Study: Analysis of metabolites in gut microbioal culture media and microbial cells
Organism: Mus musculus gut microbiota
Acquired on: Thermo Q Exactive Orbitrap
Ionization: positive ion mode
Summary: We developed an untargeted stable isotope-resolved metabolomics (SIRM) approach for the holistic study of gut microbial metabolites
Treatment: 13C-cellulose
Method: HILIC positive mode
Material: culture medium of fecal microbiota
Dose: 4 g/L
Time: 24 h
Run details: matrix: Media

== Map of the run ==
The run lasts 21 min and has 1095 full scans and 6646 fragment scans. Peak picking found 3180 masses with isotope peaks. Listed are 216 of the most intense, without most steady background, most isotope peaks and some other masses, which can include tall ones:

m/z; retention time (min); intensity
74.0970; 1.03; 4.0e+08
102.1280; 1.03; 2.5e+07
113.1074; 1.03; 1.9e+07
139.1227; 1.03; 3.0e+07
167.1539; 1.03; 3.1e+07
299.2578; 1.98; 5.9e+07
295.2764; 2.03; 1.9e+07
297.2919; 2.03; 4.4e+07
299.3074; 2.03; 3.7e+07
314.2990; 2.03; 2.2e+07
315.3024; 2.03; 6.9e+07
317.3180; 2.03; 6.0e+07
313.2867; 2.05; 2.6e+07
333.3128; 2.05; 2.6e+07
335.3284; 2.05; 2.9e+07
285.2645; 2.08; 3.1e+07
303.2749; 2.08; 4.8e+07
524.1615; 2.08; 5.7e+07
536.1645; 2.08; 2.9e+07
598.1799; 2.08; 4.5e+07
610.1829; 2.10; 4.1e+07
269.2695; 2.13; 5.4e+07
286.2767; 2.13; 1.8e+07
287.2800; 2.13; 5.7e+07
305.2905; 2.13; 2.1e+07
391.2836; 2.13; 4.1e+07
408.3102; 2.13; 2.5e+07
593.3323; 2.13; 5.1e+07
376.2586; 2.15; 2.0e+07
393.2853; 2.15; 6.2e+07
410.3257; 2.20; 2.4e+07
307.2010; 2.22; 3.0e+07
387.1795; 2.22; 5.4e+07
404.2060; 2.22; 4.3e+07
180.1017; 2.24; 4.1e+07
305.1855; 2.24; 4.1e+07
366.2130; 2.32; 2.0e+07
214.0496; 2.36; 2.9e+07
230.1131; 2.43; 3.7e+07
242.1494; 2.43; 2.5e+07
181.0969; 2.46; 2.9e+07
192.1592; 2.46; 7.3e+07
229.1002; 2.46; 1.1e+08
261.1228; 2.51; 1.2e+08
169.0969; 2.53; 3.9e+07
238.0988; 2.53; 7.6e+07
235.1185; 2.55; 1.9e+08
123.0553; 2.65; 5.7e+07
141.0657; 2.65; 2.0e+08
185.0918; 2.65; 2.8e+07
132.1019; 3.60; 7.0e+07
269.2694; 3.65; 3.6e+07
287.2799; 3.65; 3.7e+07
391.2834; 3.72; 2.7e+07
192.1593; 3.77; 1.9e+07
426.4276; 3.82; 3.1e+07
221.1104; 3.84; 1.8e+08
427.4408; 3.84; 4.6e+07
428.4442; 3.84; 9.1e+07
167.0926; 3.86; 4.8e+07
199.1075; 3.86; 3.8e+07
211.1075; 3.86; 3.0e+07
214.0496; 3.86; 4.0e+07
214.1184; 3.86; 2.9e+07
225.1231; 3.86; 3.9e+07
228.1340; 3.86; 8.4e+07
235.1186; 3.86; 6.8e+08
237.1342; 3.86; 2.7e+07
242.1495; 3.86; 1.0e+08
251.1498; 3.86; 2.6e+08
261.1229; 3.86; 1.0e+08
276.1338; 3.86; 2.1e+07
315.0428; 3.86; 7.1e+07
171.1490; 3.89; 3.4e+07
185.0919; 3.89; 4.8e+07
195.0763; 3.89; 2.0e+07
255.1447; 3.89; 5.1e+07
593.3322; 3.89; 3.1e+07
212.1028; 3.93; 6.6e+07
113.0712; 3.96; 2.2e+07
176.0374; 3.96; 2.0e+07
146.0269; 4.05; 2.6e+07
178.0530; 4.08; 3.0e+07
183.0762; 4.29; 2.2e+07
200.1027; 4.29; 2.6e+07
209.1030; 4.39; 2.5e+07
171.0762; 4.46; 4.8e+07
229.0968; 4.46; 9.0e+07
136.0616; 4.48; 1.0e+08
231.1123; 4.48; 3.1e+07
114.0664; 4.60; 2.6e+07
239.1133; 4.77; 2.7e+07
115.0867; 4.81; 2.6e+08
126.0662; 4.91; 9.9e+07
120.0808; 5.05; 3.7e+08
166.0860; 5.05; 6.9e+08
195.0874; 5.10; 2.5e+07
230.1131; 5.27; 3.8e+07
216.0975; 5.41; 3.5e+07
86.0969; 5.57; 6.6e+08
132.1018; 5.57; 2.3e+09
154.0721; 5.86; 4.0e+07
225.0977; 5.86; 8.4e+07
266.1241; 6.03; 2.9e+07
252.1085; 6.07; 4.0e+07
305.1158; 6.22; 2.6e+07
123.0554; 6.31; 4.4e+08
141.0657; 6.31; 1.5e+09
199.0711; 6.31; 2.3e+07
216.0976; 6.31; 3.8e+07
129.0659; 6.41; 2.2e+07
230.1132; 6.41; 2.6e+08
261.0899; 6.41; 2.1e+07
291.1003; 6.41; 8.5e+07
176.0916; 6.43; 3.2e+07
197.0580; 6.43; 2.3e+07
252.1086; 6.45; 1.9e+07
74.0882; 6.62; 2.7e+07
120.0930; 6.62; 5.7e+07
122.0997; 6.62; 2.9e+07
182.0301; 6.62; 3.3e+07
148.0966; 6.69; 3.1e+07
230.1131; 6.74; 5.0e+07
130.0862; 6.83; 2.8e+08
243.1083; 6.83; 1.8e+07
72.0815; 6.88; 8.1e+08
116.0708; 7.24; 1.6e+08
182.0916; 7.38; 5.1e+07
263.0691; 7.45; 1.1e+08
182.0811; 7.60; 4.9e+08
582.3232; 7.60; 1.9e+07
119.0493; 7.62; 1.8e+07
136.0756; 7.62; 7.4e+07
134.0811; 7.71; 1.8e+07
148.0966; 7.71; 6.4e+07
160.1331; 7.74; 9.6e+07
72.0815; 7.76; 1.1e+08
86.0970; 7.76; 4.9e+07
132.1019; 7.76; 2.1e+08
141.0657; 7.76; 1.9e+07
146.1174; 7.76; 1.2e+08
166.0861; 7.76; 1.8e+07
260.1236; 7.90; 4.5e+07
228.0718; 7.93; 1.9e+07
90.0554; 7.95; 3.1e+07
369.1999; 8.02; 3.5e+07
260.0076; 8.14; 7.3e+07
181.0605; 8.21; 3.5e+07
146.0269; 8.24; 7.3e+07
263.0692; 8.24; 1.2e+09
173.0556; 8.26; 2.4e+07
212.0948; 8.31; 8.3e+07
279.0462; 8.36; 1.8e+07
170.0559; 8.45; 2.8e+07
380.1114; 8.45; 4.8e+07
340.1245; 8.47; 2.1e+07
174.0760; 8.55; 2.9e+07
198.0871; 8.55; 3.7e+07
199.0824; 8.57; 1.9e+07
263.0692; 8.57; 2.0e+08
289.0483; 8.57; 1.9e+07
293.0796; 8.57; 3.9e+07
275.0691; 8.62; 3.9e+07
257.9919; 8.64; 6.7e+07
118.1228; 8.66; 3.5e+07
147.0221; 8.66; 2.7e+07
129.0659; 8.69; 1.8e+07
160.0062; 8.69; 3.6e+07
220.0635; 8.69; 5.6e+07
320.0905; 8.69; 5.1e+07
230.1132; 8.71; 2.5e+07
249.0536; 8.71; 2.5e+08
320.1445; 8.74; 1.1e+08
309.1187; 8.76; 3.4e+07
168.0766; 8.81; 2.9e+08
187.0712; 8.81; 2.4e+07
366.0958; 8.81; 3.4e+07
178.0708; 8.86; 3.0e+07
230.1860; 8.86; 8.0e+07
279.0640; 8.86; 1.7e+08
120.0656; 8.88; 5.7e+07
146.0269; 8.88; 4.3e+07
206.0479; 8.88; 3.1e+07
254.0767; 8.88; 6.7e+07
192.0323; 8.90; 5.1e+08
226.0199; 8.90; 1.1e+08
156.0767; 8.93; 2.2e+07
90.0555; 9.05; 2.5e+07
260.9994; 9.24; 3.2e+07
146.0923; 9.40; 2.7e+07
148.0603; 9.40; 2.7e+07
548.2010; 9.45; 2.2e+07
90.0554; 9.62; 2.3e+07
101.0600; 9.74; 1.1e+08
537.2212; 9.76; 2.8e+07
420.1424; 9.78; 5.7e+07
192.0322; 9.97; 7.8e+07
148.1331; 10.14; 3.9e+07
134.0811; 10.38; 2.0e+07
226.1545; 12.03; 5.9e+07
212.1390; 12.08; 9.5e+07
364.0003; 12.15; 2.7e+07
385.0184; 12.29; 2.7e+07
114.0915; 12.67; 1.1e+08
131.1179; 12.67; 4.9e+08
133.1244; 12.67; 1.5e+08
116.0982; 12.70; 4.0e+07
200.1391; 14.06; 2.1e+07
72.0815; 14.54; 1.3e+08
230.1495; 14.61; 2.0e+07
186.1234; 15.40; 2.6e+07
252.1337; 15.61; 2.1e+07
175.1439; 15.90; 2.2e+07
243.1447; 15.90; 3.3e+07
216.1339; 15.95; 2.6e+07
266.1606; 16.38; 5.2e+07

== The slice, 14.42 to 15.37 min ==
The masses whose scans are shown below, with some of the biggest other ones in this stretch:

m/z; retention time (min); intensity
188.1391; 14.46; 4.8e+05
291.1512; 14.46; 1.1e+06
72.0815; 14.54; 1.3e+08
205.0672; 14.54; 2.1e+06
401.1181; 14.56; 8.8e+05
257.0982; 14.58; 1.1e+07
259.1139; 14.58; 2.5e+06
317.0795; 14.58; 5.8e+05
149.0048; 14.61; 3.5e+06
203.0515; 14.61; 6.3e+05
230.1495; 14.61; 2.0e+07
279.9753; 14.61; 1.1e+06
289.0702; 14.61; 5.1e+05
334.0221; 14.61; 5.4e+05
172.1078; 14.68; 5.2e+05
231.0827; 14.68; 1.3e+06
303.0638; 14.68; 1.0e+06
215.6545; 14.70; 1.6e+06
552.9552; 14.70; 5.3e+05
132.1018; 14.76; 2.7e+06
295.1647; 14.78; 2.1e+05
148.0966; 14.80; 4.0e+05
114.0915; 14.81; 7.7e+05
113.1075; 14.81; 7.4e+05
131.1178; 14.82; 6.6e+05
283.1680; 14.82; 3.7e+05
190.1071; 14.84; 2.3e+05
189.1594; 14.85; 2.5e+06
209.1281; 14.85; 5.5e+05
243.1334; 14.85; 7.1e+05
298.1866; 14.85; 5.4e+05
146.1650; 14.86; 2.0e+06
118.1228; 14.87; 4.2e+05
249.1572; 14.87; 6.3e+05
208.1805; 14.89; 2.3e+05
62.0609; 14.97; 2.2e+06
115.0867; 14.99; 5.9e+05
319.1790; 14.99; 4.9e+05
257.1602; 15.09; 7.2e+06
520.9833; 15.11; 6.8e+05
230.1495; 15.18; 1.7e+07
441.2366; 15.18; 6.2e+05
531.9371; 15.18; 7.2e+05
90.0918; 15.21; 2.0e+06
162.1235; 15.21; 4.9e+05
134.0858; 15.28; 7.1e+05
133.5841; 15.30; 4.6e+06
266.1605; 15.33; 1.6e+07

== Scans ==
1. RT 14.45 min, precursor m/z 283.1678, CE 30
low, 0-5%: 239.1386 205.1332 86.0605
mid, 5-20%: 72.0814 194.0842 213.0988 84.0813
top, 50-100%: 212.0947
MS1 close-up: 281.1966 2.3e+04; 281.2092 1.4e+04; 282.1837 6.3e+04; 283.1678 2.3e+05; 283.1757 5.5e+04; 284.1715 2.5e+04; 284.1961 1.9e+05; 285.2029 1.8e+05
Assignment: By mass alone: 84.0813 C5H10N+, 72.0814 C4H10N+.

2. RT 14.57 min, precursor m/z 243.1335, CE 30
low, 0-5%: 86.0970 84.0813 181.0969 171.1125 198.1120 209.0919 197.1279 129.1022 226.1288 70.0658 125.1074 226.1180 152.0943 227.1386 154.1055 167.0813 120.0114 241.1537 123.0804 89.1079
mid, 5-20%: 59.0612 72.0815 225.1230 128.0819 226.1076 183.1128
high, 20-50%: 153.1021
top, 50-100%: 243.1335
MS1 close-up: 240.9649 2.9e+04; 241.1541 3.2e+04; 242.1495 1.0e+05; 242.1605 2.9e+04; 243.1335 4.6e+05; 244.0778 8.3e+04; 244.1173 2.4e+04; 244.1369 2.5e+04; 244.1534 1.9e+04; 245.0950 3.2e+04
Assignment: Best ion formula, uncertain: C11H19N2O4+. (p = 0.79).
Peak formulas, by exact mass:
m/z 59.0612 C2H7N2+
m/z 70.0658 C4H8N+
m/z 72.0815 C4H10N+
m/z 84.0813 C5H10N+
m/z 86.0970 C5H12N+
m/z 125.1074 C7H13N2+
m/z 129.1022 C6H13N2O+
m/z 153.1021 C8H13N2O+ (C3H6O3 lost)
m/z 167.0813 C8H11N2O2+ (C3H8O2 lost)
m/z 171.1125 C8H15N2O2+ (C3H4O2 lost)
m/z 181.0969 C9H13N2O2+ (C2H6O2 lost)
m/z 183.1128 C9H15N2O2+ (C2H4O2 lost)
m/z 197.1279 C10H17N2O2+ (CH2O2 lost)
m/z 198.1120 C10H16NO3+ (CH3NO lost)
m/z 209.0919 C10H13N2O3+
m/z 225.1230 C11H17N2O3+ (H2O lost)
m/z 226.1076 C11H16NO4+ (NH3 lost)
m/z 243.1335 precursor

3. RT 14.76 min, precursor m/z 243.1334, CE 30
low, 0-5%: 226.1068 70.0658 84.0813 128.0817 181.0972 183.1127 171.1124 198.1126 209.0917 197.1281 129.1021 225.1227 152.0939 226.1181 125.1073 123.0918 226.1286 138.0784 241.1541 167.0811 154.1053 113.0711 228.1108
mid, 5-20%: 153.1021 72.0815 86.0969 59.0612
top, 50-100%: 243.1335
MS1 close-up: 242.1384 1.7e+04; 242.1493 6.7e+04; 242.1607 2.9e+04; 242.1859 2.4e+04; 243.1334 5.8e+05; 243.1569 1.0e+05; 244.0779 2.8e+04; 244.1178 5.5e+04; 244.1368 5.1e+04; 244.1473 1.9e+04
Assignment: Best ion formula, uncertain: C11H19N2O4+. (p = 0.79).
Peak formulas, by exact mass:
m/z 59.0612 C2H7N2+
m/z 70.0658 C4H8N+
m/z 72.0815 C4H10N+
m/z 84.0813 C5H10N+
m/z 86.0969 C5H12N+
m/z 113.0711 C5H9N2O+
m/z 123.0918 C7H11N2+
m/z 125.1073 C7H13N2+
m/z 129.1021 C6H13N2O+
m/z 152.0939 C8H12N2O+•
m/z 153.1021 C8H13N2O+ (C3H6O3 lost)
m/z 167.0811 C8H11N2O2+ (C3H8O2 lost)
m/z 171.1124 C8H15N2O2+ (C3H4O2 lost)
m/z 181.0972 C9H13N2O2+ (C2H6O2 lost)
m/z 183.1127 C9H15N2O2+ (C2H4O2 lost)
m/z 197.1281 C10H17N2O2+ (CH2O2 lost)
m/z 198.1126 C10H16NO3+ (CH3NO lost)
m/z 209.0917 C10H13N2O3+
m/z 225.1227 C11H17N2O3+ (H2O lost)
m/z 226.1068 C11H16NO4+ (NH3 lost)
m/z 243.1335 precursor

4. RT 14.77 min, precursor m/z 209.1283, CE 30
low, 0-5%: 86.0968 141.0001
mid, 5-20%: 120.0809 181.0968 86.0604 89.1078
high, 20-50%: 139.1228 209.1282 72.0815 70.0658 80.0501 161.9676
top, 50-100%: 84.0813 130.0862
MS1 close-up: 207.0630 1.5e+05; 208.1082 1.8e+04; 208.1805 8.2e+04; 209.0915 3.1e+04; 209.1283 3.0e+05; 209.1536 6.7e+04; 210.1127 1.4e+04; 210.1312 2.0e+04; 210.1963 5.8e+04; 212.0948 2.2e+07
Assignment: Composition C11H17N2O2+; not identified further. (p = 0.95).
Peak formulas, by exact mass:
m/z 70.0658 C4H8N+
m/z 72.0815 C4H10N+
m/z 80.0501 C5H6N+
m/z 84.0813 C5H10N+
m/z 86.0604 C4H8NO+
m/z 86.0968 C5H12N+
m/z 89.1078 C4H13N2+
m/z 120.0809 C8H10N+ (C3H7NO2 lost)
m/z 130.0862 C6H12NO2+ (C5H5N lost)
m/z 139.1228 C8H15N2+ (C3H2O2 lost)
m/z 181.0968 C9H13N2O2+ (C2H4 lost)
m/z 209.1282 precursor

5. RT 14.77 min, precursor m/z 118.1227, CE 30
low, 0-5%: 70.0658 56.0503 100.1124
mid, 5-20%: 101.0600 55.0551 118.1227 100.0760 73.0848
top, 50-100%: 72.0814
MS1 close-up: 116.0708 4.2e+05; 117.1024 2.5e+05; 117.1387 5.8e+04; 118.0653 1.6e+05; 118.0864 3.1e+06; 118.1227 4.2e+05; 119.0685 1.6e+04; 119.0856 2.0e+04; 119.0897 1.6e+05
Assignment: Ion C6H16NO+, likely [M+H]+ of C6H15NO; structure open. (p = 0.96).
Peak formulas, by exact mass:
m/z 55.0551 C4H7+
m/z 56.0503 C3H6N+
m/z 70.0658 C4H8N+
m/z 72.0814 C4H10N+ (C2H6O lost)
m/z 118.1227 precursor
Candidates for C6H15NO [M+H]+, with the chance of each:
N,N-Diethylethanolamine, CCN(CC)CCO (0.30)
none of these (0.70)

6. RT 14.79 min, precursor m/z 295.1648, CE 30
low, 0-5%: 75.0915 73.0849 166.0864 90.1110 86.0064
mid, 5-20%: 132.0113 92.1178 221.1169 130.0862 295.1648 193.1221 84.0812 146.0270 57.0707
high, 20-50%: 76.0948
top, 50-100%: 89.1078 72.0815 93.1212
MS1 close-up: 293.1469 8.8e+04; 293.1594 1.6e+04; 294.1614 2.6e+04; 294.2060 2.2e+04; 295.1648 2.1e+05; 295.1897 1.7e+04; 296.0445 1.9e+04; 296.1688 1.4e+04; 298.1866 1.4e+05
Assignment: By mass alone: 89.1078 C4H13N2+, 84.0812 C5H10N+, 72.0815 C4H10N+, 57.0707 C4H9+.

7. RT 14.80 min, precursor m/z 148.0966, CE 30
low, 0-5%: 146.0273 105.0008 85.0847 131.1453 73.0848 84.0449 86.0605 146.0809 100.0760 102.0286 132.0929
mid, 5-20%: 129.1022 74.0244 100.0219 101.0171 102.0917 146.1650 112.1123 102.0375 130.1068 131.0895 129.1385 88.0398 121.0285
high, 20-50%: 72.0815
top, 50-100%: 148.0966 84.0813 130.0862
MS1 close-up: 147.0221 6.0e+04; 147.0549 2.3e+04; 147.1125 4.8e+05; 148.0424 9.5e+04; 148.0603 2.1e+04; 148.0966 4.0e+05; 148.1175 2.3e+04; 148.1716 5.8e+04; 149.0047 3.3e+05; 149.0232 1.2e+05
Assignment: Composition C6H14NO3+; not identified further. (p = 1.00).
Peak formulas, by exact mass:
m/z 72.0815 C4H10N+ (C2H4O3 lost)
m/z 74.0244 C2H4NO2+ (C4H10O lost)
m/z 84.0449 C4H6NO+
m/z 84.0813 C5H10N+ (CH2O2 + H2O lost)
m/z 86.0605 C4H8NO+ (C2H6O2 lost)
m/z 88.0398 C3H6NO2+ (C3H8O lost)
m/z 100.0760 C5H10NO+ (CH4O2 lost)
m/z 102.0917 C5H12NO+ (CH2O2 lost)
m/z 130.0862 C6H12NO2+ (H2O lost)
m/z 148.0966 precursor

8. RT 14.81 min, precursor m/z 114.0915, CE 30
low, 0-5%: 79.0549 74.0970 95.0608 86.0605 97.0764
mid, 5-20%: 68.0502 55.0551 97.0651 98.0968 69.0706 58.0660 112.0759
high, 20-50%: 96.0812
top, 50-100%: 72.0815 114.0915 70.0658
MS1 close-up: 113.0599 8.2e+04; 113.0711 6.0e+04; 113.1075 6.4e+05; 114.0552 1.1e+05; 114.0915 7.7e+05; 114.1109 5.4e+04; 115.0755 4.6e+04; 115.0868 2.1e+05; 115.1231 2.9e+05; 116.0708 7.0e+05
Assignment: Composition C6H12NO+; not identified further. (p = 1.00).
Peak formulas, by exact mass:
m/z 55.0551 C4H7+ (C2H5NO lost)
m/z 58.0660 C3H8N+ (C3H4O lost)
m/z 68.0502 C4H6N+ (C2H6O lost)
m/z 69.0706 C5H9+ (CH3NO lost)
m/z 70.0658 C4H8N+ (C2H4O lost)
m/z 72.0815 C4H10N+ (C2H2O lost)
m/z 79.0549 C6H7+ (H2O + NH3 lost)
m/z 86.0605 C4H8NO+ (C2H4 lost)
m/z 96.0812 C6H10N+ (H2O lost)
m/z 97.0651 C6H9O+ (NH3 lost)
m/z 114.0915 precursor

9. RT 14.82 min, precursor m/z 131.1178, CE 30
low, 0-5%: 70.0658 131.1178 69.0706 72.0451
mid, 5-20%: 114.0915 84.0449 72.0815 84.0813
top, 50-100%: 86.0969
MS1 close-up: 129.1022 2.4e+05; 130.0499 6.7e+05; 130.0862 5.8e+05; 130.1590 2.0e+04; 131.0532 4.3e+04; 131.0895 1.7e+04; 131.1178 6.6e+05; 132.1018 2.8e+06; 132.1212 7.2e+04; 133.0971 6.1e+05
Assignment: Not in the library, but it fragments like C3 1 N-Acyl Cadaverine (C=CC(=O)NCCCCCN) offset by -26.0157 = -C2H2. Likely C6H14N2O, observed as [M+H]+. The scaffold is a hypothesis.
Peak formulas, by exact mass:
m/z 69.0706 C5H9+ (CH6N2O lost)
m/z 72.0451 C3H6NO+ (C3H9N lost)
m/z 72.0815 C4H10N+ (C2H5NO lost)
m/z 84.0813 C5H10N+ (CH5NO lost)
m/z 86.0969 C5H12N+ (CH3NO lost)
m/z 114.0915 C6H12NO+ (NH3 lost)
m/z 131.1178 precursor

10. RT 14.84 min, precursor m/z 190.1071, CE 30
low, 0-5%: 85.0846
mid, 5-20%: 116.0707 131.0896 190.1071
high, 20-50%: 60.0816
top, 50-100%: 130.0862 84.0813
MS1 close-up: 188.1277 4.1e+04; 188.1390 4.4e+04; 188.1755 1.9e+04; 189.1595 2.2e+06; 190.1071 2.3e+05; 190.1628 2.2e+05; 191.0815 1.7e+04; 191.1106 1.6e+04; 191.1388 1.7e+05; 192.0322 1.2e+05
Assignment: Composition C8H16NO4+; not identified further. (p = 1.00).
Peak formulas, by exact mass:
m/z 60.0816 C3H10N+
m/z 84.0813 C5H10N+
m/z 116.0707 C5H10NO2+ (C3H6O2 lost)
m/z 130.0862 C6H12NO2+ (C2H4O2 lost)
m/z 190.1071 precursor

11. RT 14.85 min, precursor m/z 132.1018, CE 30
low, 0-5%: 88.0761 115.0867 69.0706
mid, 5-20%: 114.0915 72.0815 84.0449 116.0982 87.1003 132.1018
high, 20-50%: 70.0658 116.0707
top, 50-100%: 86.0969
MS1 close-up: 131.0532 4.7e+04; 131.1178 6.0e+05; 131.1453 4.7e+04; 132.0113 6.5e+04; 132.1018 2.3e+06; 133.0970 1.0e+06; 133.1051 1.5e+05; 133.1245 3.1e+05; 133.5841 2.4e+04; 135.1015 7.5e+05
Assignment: Ion C6H14NO2+, likely [M+H]+ of C6H13NO2; structure open. (p = 0.94).
Peak formulas, by exact mass:
m/z 70.0658 C4H8N+ (C2H6O2 lost)
m/z 72.0815 C4H10N+ (C2H4O2 lost)
m/z 84.0449 C4H6NO+
m/z 86.0969 C5H12N+ (CH2O2 lost)
m/z 114.0915 C6H12NO+ (H2O lost)
m/z 116.0707 C5H10NO2+ (CH4 lost)
m/z 132.1018 precursor
Candidates for C6H13NO2 [M+H]+, with the chance of each:
Leucine, CC(C)CC(N)C(=O)O (0.32)
Isoleucine, CCC(C)C(N)C(=O)O (0.03)
none of these (0.65)

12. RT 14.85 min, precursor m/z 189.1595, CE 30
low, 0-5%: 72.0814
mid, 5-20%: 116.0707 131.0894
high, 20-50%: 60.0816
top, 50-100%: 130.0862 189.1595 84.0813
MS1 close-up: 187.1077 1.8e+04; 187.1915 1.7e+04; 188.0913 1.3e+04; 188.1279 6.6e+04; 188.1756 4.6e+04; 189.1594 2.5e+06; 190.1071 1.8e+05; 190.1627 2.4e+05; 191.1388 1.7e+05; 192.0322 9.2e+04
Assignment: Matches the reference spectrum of Nepsilon,nepsilon,nepsilon-trimethyllysine. Formula C9H20N2O2, ion [M+H]+, structure C[N+](C)(C)CCCCC(N)C(=O)[O-]. No standard was run, so an isomer is possible.
Peak formulas, by exact mass:
m/z 60.0816 C3H10N+ protonated trimethylamine
m/z 84.0813 C5H10N+
m/z 130.0862 C6H12NO2+ (C3H9N lost)
m/z 189.1595 precursor

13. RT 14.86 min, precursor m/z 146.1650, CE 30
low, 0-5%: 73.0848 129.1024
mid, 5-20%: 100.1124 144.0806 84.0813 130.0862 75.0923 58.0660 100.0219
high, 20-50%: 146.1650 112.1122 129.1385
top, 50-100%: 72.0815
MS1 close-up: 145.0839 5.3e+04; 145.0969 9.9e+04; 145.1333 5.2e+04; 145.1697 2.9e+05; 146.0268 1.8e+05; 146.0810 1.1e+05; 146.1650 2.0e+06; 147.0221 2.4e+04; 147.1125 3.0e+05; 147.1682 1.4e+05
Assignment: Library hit: spermidine; C7H19N3; [M+H]+; NCCCCNCCCN.
Peak formulas, by exact mass:
m/z 58.0660 C3H8N+ (C4H12N2 lost)
m/z 72.0815 C4H10N+ (C3H10N2 lost)
m/z 75.0923 C3H11N2+ (C4H9N lost)
m/z 129.1385 C7H17N2+ (NH3 lost)
m/z 146.1650 precursor

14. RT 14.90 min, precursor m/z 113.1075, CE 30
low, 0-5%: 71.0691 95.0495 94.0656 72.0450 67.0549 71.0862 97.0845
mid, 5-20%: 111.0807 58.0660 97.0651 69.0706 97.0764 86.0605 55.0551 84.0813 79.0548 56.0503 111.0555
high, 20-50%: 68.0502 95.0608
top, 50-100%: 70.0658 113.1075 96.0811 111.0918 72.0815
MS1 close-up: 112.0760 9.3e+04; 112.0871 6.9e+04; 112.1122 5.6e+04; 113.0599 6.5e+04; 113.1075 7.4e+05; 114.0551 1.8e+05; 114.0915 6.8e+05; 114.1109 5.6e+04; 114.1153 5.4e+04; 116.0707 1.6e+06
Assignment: Composition C6H13N2+; not identified further. May be an in-source fragment. (p = 0.98).
Peak formulas, by exact mass:
m/z 55.0551 C4H7+ (C2H6N2 lost)
m/z 56.0503 C3H6N+ (C3H7N lost)
m/z 58.0660 C3H8N+ (C3H5N lost)
m/z 68.0502 C4H6N+ (C2H7N lost)
m/z 69.0706 C5H9+ (CH4N2 lost)
m/z 70.0658 C4H8N+ (C2H5N lost)
m/z 72.0815 C4H10N+ (C2H3N lost)
m/z 84.0813 C5H10N+ (CH3N lost)
m/z 96.0811 C6H10N+ (NH3 lost)
m/z 97.0764 C5H9N2+ (CH4 lost)
m/z 113.1075 precursor

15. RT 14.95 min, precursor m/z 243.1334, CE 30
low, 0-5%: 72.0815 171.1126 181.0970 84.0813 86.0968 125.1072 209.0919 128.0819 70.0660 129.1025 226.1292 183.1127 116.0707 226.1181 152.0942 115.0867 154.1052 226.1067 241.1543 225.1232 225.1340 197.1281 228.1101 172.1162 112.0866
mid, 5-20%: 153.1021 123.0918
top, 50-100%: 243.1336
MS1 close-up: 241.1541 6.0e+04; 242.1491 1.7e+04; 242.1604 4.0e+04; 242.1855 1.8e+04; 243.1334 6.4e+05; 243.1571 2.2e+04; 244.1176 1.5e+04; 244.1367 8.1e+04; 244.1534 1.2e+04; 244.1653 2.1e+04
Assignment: Composition C11H19N2O4+; not identified further. (p = 0.93).
Peak formulas, by exact mass:
m/z 70.0660 C4H8N+
m/z 72.0815 C4H10N+
m/z 84.0813 C5H10N+
m/z 86.0968 C5H12N+
m/z 115.0867 C5H11N2O+
m/z 116.0707 C5H10NO2+
m/z 123.0918 C7H11N2+
m/z 125.1072 C7H13N2+
m/z 129.1025 C6H13N2O+
m/z 153.1021 C8H13N2O+ (C3H6O3 lost)
m/z 171.1126 C8H15N2O2+ (C3H4O2 lost)
m/z 181.0970 C9H13N2O2+ (C2H6O2 lost)
m/z 183.1127 C9H15N2O2+ (C2H4O2 lost)
m/z 197.1281 C10H17N2O2+ (CH2O2 lost)
m/z 209.0919 C10H13N2O3+
m/z 225.1232 C11H17N2O3+ (H2O lost)
m/z 226.1067 C11H16NO4+ (NH3 lost)
m/z 243.1336 precursor

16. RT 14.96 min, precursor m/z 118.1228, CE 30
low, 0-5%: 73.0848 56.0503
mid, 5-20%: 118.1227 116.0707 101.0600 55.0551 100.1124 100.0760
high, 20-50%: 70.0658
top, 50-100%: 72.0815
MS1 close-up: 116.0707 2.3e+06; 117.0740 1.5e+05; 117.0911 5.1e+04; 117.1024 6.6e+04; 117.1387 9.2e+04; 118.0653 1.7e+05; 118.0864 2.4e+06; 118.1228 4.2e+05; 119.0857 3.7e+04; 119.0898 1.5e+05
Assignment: Ion C6H16NO+, likely [M+H]+ of C6H15NO; structure open. (p = 0.94).
Peak formulas, by exact mass:
m/z 55.0551 C4H7+
m/z 70.0658 C4H8N+
m/z 72.0815 C4H10N+ (C2H6O lost)
m/z 100.1124 C6H14N+ (H2O lost)
m/z 118.1227 precursor
Candidates for C6H15NO [M+H]+, with the chance of each:
N,N-Diethylethanolamine, CCN(CC)CCO (0.29)
none of these (0.71)

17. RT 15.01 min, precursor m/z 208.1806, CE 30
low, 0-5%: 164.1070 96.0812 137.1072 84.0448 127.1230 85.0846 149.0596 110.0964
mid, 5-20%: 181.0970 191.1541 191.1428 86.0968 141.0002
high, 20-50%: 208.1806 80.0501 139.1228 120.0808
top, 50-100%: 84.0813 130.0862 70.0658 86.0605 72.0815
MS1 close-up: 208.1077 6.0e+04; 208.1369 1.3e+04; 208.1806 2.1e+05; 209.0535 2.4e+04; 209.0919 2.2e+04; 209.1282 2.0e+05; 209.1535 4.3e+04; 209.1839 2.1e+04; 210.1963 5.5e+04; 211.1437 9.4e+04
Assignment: Best ion formula, uncertain: C12H22N3+. This spectrum alone may not be enough to confirm it. (p = 0.83).
Peak formulas, by exact mass:
m/z 70.0658 C4H8N+
m/z 72.0815 C4H10N+
m/z 80.0501 C5H6N+
m/z 84.0813 C5H10N+
m/z 86.0968 C5H12N+
m/z 96.0812 C6H10N+
m/z 120.0808 C8H10N+ (C4H12N2 lost)
m/z 137.1072 C8H13N2+ (C4H9N lost)
m/z 139.1228 C8H15N2+ (C4H7N lost)
m/z 191.1541 C12H19N2+ (NH3 lost)
m/z 208.1806 precursor

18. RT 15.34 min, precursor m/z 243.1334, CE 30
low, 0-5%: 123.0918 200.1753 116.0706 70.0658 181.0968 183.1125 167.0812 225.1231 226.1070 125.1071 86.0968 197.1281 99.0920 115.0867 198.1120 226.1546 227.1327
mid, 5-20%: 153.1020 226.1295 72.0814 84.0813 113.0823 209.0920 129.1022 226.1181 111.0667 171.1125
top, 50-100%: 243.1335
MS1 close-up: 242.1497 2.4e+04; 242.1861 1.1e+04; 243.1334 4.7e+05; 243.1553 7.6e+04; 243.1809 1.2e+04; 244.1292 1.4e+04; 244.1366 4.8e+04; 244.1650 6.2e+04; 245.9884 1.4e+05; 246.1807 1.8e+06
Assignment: Composition C11H19N2O4+; not identified further. (p = 0.93).
Peak formulas, by exact mass:
m/z 70.0658 C4H8N+
m/z 72.0814 C4H10N+
m/z 84.0813 C5H10N+
m/z 86.0968 C5H12N+
m/z 99.0920 C5H11N2+
m/z 116.0706 C5H10NO2+
m/z 123.0918 C7H11N2+
m/z 125.1071 C7H13N2+
m/z 129.1022 C6H13N2O+
m/z 153.1020 C8H13N2O+ (C3H6O3 lost)
m/z 167.0812 C8H11N2O2+ (C3H8O2 lost)
m/z 171.1125 C8H15N2O2+ (C3H4O2 lost)
m/z 181.0968 C9H13N2O2+ (C2H6O2 lost)
m/z 183.1125 C9H15N2O2+ (C2H4O2 lost)
m/z 197.1281 C10H17N2O2+ (CH2O2 lost)
m/z 198.1120 C10H16NO3+ (CH3NO lost)
m/z 209.0920 C10H13N2O3+
m/z 225.1231 C11H17N2O3+ (H2O lost)
m/z 226.1070 C11H16NO4+ (NH3 lost)
m/z 243.1335 precursor

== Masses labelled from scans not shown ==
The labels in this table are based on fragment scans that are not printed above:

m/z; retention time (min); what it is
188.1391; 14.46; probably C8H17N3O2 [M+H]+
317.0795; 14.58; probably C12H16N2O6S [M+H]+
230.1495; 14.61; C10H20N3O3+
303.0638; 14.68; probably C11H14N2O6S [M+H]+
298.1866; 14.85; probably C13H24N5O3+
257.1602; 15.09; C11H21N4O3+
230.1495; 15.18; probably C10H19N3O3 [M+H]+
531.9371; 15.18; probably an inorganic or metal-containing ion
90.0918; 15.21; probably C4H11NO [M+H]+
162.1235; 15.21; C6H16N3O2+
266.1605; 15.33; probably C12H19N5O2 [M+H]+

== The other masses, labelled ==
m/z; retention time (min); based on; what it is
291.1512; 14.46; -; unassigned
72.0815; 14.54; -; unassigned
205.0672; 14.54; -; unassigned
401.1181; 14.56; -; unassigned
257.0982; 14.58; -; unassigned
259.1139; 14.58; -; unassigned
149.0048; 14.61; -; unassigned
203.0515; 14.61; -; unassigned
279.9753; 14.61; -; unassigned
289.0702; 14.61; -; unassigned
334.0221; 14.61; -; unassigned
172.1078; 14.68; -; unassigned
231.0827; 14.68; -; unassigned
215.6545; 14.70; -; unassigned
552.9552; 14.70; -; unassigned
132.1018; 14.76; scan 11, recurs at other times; probably C6H13NO2 [M+H]+ (perhaps background, or a peak's tail)
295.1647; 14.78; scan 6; unassigned
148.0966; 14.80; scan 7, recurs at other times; C6H14NO3+ (perhaps background, or a peak's tail)
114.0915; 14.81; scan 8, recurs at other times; C6H12NO+ (perhaps background, or a peak's tail)
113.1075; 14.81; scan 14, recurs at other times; C6H13N2+ (perhaps background, or a peak's tail)
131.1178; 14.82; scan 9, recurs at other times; probably C6H14N2O [M+H]+ (perhaps background, or a peak's tail)
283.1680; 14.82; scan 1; unassigned
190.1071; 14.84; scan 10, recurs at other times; C8H16NO4+ (perhaps background, or a peak's tail)
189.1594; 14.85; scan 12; putatively Nepsilon,nepsilon,nepsilon-trimethyllysine, C9H20N2O2 [M+H]+
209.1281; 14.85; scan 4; C11H17N2O2+
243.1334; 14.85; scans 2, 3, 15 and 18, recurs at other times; tentatively C11H19N2O4+ (perhaps background, or a peak's tail)
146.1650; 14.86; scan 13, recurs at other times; putatively spermidine, C7H19N3 [M+H]+ (perhaps background, or a peak's tail)
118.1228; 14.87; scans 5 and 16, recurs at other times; probably C6H15NO [M+H]+ (perhaps background, or a peak's tail)
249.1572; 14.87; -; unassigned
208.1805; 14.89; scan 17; tentatively C12H22N3+
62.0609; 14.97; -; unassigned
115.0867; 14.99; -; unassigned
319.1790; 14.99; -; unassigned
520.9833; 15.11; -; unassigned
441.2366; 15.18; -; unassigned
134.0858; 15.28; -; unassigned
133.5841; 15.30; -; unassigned